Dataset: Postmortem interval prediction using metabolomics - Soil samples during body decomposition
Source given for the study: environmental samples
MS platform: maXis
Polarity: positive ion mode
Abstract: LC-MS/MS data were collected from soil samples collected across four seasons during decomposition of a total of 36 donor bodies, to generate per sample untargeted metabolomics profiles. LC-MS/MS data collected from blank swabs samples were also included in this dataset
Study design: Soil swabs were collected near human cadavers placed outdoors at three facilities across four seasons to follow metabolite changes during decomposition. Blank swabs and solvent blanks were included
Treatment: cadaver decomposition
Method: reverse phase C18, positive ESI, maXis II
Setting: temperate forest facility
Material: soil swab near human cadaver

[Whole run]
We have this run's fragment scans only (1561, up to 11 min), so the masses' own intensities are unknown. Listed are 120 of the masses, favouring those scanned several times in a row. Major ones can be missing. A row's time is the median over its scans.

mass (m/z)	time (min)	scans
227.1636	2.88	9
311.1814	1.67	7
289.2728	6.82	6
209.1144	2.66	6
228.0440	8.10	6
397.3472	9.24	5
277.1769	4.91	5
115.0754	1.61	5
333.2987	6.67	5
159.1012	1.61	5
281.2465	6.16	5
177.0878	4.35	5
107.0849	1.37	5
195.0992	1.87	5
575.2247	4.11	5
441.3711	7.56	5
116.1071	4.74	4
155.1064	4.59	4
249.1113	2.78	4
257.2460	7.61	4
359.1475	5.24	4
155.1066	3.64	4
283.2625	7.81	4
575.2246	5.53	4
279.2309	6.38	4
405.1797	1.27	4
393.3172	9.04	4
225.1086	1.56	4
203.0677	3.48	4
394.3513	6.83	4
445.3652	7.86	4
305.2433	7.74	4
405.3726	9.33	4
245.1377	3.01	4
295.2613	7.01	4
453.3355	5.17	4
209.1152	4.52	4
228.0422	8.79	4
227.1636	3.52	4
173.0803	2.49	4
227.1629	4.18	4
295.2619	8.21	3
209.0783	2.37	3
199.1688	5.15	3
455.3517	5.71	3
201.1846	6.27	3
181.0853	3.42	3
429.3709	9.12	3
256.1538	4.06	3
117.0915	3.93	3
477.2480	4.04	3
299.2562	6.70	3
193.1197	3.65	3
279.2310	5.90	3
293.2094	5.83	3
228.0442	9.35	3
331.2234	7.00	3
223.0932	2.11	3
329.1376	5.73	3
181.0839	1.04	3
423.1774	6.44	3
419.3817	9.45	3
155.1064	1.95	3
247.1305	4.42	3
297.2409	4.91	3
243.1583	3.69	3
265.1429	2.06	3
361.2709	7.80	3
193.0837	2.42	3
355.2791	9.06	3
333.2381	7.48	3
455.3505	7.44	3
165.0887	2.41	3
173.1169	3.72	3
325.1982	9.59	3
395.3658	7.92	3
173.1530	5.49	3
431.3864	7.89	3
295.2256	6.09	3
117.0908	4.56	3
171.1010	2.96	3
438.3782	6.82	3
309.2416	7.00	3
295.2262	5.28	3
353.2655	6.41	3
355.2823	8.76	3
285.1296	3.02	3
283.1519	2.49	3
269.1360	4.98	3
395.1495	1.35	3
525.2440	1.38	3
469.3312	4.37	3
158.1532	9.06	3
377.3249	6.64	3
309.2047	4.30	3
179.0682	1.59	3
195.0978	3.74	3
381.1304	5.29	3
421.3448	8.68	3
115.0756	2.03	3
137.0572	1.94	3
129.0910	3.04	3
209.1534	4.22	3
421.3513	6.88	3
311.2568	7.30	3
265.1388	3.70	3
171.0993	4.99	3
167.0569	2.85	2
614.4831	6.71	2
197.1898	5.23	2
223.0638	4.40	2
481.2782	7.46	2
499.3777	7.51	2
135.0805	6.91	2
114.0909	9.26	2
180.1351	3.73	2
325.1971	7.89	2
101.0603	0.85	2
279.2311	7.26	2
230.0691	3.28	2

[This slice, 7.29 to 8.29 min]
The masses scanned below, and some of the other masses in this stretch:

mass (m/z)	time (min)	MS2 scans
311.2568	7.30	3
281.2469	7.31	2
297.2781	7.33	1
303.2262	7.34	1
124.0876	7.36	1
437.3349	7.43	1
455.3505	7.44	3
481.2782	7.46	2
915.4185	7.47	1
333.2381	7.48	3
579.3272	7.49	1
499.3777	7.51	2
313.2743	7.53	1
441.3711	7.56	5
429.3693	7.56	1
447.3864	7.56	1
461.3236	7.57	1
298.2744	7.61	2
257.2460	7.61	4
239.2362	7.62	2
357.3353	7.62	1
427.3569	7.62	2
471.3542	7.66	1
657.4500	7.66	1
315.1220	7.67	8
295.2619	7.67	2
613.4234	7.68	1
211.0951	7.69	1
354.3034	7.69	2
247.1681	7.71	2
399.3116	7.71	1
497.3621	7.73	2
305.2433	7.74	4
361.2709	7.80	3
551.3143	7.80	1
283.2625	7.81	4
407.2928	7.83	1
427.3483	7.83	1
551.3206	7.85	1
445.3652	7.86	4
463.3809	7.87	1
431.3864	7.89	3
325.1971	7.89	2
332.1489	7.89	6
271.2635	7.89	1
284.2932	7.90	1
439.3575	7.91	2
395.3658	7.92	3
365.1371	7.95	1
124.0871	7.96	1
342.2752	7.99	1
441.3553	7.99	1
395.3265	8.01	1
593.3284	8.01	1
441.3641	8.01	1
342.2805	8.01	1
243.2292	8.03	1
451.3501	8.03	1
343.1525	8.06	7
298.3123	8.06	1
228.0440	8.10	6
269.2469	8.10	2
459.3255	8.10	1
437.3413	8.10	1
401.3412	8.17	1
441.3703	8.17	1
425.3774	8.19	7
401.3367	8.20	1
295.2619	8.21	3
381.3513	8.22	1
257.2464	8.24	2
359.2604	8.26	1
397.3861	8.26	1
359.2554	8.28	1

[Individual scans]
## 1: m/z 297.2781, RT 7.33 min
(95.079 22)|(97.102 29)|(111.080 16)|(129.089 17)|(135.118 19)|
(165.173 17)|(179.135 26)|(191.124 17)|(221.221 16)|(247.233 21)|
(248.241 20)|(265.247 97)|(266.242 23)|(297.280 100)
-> Ion formula probably C19H37O2+. A better scan would help confirm this. Much of the strong signal is not assigned to this ion.

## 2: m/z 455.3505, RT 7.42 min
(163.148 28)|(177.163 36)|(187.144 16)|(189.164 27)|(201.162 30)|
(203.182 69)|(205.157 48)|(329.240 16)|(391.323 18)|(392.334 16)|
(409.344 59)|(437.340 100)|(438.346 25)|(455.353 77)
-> The ion is C30H47O3+. Estimated probability 1.00.
Assigned peaks: 163.148: C12H19+; 177.163: C13H21+; 189.164: C14H21+; 201.162: C15H21+; 205.157: C14H21O+; 391.323: C25H43O3+ (loss of C5H4); 409.344: C29H45O+ (loss of CH2O2); 437.340: C30H45O2+ (loss of H2O)

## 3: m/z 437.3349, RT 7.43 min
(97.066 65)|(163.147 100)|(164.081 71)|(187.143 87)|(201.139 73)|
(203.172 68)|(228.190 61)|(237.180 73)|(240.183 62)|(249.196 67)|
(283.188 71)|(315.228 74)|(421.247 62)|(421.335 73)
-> Ion formula probably C30H45O2+. Another ion of the same compound would help confirm this. Much of the strong signal is not assigned to this ion.

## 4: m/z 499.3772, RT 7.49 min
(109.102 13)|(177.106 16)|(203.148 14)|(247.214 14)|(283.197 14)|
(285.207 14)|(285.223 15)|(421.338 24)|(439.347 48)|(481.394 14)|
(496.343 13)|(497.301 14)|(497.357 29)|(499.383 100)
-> Small ions: 109.102 C8H13+. No confident formula. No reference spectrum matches.

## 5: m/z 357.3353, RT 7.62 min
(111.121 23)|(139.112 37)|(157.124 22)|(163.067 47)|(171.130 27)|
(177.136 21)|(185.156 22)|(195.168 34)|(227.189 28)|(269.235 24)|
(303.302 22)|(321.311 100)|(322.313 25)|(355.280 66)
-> Ion formula probably C22H45O3+. A better scan would help confirm this. Much of the strong signal is not assigned to this ion.

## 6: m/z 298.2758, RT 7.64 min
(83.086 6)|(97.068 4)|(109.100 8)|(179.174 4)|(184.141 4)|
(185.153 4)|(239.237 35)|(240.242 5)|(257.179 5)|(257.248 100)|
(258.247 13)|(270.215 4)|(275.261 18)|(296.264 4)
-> The ion is C18H36NO2+. Estimated probability 0.95.
Assigned peaks: 83.086: C6H11+; 109.100: C8H13+; 239.237: C16H31O+ (loss of C2H5NO); 257.248: C16H33O2+ (loss of C2H3N)

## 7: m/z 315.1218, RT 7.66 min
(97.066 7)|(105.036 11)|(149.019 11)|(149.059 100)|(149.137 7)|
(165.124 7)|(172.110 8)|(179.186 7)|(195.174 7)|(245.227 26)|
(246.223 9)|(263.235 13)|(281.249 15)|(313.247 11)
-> [M+H]+ of C18H18O5; a weak lead is Diethylene glycol dibenzoate, O=C(OCCOCCOC(=O)c1ccccc1)c1ccccc1 or something close to it. Estimated probability 0.57.
Candidates for C18H18O5 [M+H]+, with the chance of each: Diethylene glycol dibenzoate, O=C(OCCOCCOC(=O)c1ccccc1)c1ccccc1 (43%); none of these (57%)
Assigned peaks: 97.066: C6H9O+; 149.059: C9H9O2+

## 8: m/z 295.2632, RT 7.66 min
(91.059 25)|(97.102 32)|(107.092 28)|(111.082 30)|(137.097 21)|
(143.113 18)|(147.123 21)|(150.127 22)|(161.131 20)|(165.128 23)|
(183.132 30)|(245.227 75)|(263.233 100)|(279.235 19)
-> Ion formula probably C19H35O2+. Much of the strong signal is not assigned to this ion.

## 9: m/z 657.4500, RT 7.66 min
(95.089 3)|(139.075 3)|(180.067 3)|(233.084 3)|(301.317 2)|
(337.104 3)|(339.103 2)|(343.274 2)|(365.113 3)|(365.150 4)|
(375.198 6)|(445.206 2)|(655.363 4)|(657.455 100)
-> Ion formula probably C34H66NaO10+. Another ion of the same compound would help confirm this.

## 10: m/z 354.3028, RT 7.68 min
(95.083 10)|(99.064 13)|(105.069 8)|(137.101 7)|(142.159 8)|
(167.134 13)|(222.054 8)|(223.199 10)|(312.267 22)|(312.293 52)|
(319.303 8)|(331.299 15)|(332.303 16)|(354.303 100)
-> Neutral losses: C2H2O to 312.293. Small ions: 142.159 C9H20N+. No confident formula. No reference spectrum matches.

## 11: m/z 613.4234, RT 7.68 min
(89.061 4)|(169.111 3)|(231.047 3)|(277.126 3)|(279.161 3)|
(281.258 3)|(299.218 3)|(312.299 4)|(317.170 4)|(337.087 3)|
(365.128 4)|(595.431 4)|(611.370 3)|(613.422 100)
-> Ion formula probably C32H62NaO9+. Another ion of the same compound would help confirm this.

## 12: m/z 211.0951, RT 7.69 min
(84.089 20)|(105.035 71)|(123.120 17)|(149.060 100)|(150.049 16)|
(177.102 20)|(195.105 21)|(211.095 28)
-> Likely 2-(2-Hydroxyethoxy)ethyl benzoate, O=C(OCCOCCO)c1ccccc1 (C11H14O4, [M+H]+). A better scan would help confirm this. Estimated probability 0.77.
Candidates for C11H14O4 [M+H]+, with the chance of each: 2-(2-Hydroxyethoxy)ethyl benzoate, O=C(OCCOCCO)c1ccccc1 (77%); none of these (23%)
Assigned peaks: 105.035: C7H5O+ benzoyl; 149.060: C9H9O2+ (loss of C2H6O2); 211.095: C11H15O4+ precursor

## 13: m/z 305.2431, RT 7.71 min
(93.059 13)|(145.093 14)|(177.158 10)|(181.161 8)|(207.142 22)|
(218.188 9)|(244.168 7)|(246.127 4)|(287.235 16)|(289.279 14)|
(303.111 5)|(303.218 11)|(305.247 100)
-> The ion is C18H34NaO2+. Another ion of the same compound would help confirm this.

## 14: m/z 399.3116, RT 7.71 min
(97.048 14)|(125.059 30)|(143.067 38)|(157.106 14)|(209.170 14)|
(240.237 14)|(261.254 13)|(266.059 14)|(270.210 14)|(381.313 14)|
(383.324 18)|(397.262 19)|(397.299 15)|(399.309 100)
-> Ion formula probably C23H43O5+. A better scan would help confirm this. Much of the strong signal is not assigned to this ion.

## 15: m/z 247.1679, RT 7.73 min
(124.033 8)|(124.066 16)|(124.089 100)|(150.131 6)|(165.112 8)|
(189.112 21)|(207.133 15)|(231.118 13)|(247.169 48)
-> Ion formula probably C12H19N6+. A better scan would help confirm this. Estimated probability 0.79.
Assigned peaks: 124.089: C6H10N3+; 165.112: C8H13N4+ (loss of C4H6N2); 189.112: C10H13N4+ (loss of C2H6N2); 207.133: C9H15N6+ (loss of C3H4); 247.169: C12H19N6+ precursor

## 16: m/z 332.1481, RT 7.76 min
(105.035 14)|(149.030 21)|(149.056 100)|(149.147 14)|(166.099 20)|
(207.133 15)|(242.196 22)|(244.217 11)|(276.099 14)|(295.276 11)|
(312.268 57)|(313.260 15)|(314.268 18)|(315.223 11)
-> The ion is C18H22NO5+. A better scan would help confirm this. Much of the strong signal is not assigned to this ion.

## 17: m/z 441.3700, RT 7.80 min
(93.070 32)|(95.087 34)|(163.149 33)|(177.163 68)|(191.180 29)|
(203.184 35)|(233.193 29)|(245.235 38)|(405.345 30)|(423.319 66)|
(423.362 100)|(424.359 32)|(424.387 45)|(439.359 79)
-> Neutral losses: H2O to 423.362. Small ions: 163.149 C12H19+, 95.087 C7H11+. No confident formula. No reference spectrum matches.

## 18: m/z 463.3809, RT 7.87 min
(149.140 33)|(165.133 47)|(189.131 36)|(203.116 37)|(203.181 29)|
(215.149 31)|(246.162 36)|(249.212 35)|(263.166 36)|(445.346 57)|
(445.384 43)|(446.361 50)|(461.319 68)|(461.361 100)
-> Ion formula probably C29H51O4+. A better scan would help confirm this. Much of the strong signal is not assigned to this ion.

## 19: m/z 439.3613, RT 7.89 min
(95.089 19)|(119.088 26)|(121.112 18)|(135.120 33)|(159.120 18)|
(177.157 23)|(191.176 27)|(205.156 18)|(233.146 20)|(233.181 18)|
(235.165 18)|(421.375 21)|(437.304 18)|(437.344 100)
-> Ion formula probably C30H47O2+. A better scan would help confirm this. Much of the strong signal is not assigned to this ion.

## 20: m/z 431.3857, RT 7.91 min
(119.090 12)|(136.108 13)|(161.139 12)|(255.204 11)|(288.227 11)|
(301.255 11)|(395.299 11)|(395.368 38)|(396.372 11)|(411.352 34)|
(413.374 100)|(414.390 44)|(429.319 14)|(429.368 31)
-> Ion formula probably C29H51O2+. Estimated probability 0.82.
Assigned peaks: 301.255: C21H33O+; 395.368: C29H47+ (loss of 2 H2O); 413.374: C29H49O+ (loss of H2O)

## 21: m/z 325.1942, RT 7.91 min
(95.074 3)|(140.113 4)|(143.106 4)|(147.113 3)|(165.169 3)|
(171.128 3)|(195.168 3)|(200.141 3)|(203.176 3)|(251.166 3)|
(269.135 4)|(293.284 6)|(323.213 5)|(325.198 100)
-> Neutral losses: C4H8 to 269.135. No confident formula. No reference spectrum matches.

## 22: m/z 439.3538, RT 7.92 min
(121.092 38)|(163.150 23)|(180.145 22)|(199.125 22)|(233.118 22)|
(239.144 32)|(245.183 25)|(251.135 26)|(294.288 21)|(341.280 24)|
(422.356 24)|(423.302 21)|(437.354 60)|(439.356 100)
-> Ion formula probably C30H47O2+. A better scan would help confirm this. Much of the strong signal is not assigned to this ion.

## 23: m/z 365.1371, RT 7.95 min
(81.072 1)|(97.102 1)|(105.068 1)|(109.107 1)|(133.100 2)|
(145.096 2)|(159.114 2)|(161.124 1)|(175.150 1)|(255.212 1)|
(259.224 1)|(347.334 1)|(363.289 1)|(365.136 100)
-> The ion is C20H22NaO5+. Another ion of the same compound would help confirm this.

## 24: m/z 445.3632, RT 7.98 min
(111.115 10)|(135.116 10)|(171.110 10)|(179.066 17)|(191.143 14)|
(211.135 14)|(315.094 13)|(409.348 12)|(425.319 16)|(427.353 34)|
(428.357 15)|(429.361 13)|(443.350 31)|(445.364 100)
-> Ion formula probably C29H49O3+. A better scan would help confirm this.

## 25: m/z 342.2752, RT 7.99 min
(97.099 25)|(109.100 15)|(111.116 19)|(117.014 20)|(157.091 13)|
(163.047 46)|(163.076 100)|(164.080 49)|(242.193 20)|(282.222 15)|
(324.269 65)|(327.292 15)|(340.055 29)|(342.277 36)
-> Small ions: 111.116 C8H15+. No confident formula. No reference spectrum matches.

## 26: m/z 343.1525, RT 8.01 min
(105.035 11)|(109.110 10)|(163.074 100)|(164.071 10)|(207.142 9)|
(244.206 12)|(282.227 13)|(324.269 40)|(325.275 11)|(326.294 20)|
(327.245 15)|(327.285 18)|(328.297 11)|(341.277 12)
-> Ion formula probably C20H23O5+. Much of the strong signal is not assigned to this ion.

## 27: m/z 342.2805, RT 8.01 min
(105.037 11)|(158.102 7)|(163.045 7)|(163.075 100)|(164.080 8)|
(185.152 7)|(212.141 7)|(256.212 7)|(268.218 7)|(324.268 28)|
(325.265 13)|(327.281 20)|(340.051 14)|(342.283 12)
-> Neutral losses: H2O to 324.268. No confident formula. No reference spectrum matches.

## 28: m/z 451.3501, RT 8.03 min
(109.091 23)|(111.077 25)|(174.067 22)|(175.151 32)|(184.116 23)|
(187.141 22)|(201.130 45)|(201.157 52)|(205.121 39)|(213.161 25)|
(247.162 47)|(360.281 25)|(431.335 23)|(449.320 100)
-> Ion formula probably C31H47O2+. A better scan would help confirm this. Much of the strong signal is not assigned to this ion.

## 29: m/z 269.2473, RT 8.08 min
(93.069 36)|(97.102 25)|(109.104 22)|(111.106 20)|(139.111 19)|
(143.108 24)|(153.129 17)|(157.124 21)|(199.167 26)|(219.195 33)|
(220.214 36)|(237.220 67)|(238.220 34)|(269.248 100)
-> Ion formula probably C17H33O2+.

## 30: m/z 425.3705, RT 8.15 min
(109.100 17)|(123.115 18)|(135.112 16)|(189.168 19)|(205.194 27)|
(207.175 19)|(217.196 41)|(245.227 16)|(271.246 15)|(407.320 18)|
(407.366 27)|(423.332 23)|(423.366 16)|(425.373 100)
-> Formula candidates: C25H49N2O3+, score 0.09. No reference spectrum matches.

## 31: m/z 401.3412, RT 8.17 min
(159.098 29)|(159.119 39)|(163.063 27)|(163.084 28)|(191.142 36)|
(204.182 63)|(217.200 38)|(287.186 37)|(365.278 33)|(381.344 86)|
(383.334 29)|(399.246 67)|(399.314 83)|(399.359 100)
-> Neutral losses: H2O to 383.334. No confident formula. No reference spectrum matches.

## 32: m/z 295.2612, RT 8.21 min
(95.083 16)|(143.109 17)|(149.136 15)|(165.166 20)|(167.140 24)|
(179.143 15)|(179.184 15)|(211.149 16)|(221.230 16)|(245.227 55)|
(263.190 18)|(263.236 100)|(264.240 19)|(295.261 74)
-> Likely formula C19H34O2 ([M+H]+, ion C19H35O2+).

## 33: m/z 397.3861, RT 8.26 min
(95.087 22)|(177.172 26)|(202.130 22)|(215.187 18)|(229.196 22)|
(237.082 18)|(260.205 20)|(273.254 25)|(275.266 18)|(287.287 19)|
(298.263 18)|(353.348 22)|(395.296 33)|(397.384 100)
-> Small ions: 95.087 C7H11+. No confident formula. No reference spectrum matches.

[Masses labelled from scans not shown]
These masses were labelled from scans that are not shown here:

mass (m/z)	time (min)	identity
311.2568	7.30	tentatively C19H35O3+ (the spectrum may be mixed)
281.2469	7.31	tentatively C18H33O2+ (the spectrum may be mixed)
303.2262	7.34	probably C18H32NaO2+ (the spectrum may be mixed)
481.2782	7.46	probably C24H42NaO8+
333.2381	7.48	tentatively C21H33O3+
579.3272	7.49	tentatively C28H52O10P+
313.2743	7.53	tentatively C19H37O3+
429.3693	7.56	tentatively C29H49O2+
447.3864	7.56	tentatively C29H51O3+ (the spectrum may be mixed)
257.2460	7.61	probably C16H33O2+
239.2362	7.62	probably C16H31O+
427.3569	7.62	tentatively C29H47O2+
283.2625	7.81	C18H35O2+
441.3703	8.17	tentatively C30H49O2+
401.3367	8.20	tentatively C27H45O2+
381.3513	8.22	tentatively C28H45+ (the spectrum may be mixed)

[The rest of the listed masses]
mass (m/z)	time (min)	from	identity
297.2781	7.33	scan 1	tentatively C19H37O2+ (the spectrum may be mixed)
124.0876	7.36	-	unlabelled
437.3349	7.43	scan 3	tentatively C30H45O2+ (the spectrum may be mixed)
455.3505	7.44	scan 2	C30H47O3+
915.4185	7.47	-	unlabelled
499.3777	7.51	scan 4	unlabelled
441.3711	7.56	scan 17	unlabelled
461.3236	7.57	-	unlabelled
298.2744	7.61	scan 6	C18H36NO2+
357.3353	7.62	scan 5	tentatively C22H45O3+ (the spectrum may be mixed)
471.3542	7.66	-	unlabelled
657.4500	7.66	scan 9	tentatively C34H66NaO10+
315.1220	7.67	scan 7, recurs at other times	tentatively Diethylene glycol dibenzoate or an isomer, C18H18O5 [M+H]+, usually a lab contaminant (perhaps background, or a peak's tail)
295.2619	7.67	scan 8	tentatively C19H35O2+ (the spectrum may be mixed)
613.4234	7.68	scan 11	tentatively C32H62NaO9+
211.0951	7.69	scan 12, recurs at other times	likely 2-(2-Hydroxyethoxy)ethyl benzoate, C11H14O4 [M+H]+, usually a lab contaminant (perhaps background, or a peak's tail)
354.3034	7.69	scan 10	unlabelled
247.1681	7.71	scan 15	tentatively C12H19N6+
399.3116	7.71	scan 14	tentatively C23H43O5+ (the spectrum may be mixed)
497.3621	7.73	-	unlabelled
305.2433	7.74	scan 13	probably C18H34NaO2+
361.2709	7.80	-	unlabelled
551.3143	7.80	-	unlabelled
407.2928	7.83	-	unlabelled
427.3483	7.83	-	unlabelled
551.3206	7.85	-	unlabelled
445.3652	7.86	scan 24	tentatively C29H49O3+
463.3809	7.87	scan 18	tentatively C29H51O4+ (the spectrum may be mixed)
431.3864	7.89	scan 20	tentatively C29H51O2+
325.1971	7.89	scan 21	unlabelled
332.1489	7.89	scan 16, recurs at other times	probably C18H22NO5+ (the spectrum may be mixed) (perhaps background, or a peak's tail)
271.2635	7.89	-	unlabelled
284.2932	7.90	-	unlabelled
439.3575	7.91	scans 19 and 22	tentatively C30H47O2+ (the spectrum may be mixed)
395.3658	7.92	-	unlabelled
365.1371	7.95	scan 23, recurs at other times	probably C20H22NaO5+ (perhaps background, or a peak's tail)
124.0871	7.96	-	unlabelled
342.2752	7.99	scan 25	unlabelled
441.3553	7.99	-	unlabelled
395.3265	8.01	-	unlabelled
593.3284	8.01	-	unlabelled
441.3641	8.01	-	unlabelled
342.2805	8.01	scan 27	unlabelled
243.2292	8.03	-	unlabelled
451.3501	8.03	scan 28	tentatively C31H47O2+ (the spectrum may be mixed)
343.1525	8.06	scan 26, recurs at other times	tentatively C20H23O5+ (the spectrum may be mixed) (perhaps background, or a peak's tail)
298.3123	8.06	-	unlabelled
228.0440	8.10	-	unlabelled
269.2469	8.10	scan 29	tentatively C17H33O2+
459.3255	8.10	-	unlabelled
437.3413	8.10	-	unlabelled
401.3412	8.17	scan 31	unlabelled
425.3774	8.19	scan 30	unlabelled
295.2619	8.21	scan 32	probably C19H34O2 [M+H]+
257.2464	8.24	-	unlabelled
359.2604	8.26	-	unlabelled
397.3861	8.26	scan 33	unlabelled
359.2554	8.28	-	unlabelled